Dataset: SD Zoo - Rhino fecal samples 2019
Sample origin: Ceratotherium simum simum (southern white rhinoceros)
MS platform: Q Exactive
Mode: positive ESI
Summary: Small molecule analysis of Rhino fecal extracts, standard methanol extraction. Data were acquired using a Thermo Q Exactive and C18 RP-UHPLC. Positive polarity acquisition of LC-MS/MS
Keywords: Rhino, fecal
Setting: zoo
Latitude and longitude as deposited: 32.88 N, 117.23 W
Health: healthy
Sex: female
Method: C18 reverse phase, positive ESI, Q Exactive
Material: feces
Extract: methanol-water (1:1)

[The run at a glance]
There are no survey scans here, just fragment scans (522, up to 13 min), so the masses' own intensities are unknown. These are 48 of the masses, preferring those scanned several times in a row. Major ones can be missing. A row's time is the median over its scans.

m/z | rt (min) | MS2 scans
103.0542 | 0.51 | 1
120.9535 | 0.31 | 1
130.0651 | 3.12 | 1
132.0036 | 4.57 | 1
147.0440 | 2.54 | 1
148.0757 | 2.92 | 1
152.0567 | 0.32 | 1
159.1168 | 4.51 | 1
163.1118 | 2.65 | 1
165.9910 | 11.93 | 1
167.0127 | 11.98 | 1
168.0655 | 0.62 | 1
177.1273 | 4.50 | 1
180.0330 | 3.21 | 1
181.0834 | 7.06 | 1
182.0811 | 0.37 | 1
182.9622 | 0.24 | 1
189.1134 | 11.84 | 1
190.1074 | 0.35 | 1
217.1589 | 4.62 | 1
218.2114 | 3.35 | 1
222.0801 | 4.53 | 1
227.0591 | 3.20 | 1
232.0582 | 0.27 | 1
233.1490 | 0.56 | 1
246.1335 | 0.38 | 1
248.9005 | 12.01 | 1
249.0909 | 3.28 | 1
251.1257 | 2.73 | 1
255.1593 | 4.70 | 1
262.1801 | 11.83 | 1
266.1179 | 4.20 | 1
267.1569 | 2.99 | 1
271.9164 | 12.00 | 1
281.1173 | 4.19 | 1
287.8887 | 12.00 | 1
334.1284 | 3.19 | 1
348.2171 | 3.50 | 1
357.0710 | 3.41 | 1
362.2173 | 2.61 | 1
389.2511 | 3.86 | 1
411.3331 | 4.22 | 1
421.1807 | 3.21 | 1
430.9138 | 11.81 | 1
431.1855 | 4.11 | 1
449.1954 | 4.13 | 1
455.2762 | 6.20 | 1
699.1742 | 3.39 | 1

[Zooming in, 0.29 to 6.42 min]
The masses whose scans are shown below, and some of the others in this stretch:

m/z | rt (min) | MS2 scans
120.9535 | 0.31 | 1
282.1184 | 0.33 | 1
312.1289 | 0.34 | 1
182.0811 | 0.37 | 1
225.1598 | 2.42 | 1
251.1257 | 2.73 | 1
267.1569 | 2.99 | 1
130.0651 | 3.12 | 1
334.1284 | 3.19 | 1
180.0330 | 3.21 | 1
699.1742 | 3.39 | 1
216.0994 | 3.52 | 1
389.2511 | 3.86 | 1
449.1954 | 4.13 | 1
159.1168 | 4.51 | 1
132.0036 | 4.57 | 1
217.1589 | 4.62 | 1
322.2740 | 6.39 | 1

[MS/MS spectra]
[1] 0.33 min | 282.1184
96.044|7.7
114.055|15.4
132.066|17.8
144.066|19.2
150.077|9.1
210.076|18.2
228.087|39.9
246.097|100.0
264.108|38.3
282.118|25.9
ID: C10H20NO8+; most likely C10H19NO8 as [M+H]+. No structure assigned.
Annotated peaks: 96.044 C5H6NO+; 114.055 C5H8NO2+; 132.066 C5H10NO3+; 144.066 C6H10NO3+; 150.077 C5H12NO4+; 210.076 C10H12NO4+; 228.087 C10H14NO5+ (3 H2O lost); 246.097 C10H16NO6+ (2 H2O lost); 264.108 C10H18NO7+ (H2O lost); 282.118 C10H20NO8+ (precursor)

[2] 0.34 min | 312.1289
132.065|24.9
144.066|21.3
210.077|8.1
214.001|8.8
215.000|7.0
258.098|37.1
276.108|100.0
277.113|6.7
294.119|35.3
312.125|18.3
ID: C11H22NO9+; most likely C11H21NO9 as [M+H]+. No structure assigned.
Annotated peaks: 132.065 C5H10NO3+; 144.066 C6H10NO3+; 210.077 C10H12NO4+; 258.098 C11H16NO6+ (3 H2O lost); 276.108 C11H18NO7+ (2 H2O lost); 294.119 C11H20NO8+ (H2O lost)

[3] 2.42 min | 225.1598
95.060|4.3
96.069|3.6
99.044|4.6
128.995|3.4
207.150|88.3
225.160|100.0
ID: C12H21N2O2+; most likely C12H20N2O2 as [M+H]+. No structure assigned.
Annotated peaks: 95.060 C5H7N2+; 99.044 C5H7O2+; 207.150 C12H19N2O+ (H2O lost); 225.160 C12H21N2O2+ (precursor)

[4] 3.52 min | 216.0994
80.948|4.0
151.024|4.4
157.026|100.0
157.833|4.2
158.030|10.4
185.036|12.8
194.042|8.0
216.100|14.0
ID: The ion is C11H15NNaO2+. Another ion of the same compound would help confirm this.
Annotated peaks: 157.026 C8H6NaO2+ (C3H9N lost); 216.100 C11H15NNaO2+ (precursor)

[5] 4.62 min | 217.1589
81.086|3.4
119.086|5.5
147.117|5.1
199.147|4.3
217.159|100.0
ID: The ion is C15H21O+.
Ranked candidates for C15H20O [M+H]+: 1-(9-methylspiro[4.5]deca-7,9-dien-10-yl)but-2-en-1-one, CC=CC(=O)C1=C(C)C=CCC12CCCC2, p=0.06; 1-(9-methylspiro[4.5]deca-2,8-dien-10-yl)but-2-en-1-one, CC=CC(=O)C1C(C)=CCCC12CC=CC2, p=0.04; none of these, p=0.90
Annotated peaks: 119.086 C9H11+ (C6H10O lost); 147.117 C11H15+ (C4H6O lost); 217.159 C15H21O+ (precursor)

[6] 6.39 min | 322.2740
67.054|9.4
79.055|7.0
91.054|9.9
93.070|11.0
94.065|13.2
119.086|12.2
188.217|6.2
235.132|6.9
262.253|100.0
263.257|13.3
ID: The ion is C20H36NO2+.
Annotated peaks: 67.054 C5H7+; 79.055 C6H7+; 91.054 C7H7+; 93.070 C7H9+; 94.065 C6H8N+; 119.086 C9H11+; 262.253 C18H32N+ (C2H4O2 lost)

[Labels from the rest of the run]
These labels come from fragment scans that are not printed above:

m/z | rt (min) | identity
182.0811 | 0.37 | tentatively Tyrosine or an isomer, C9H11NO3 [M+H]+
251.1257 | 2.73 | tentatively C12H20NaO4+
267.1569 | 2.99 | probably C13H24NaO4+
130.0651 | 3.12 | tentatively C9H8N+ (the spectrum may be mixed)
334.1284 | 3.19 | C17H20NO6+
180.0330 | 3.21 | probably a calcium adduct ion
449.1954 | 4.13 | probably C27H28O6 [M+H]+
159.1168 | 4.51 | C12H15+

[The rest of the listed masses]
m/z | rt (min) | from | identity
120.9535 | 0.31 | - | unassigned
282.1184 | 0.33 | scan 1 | probably C10H19NO8 [M+H]+
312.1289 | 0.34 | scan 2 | probably C11H21NO9 [M+H]+
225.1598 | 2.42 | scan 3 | probably C12H20N2O2 [M+H]+
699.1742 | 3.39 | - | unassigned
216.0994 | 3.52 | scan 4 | probably C11H15NNaO2+
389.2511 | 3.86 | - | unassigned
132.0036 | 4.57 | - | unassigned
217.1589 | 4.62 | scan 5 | C15H21O+
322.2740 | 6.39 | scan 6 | C20H36NO2+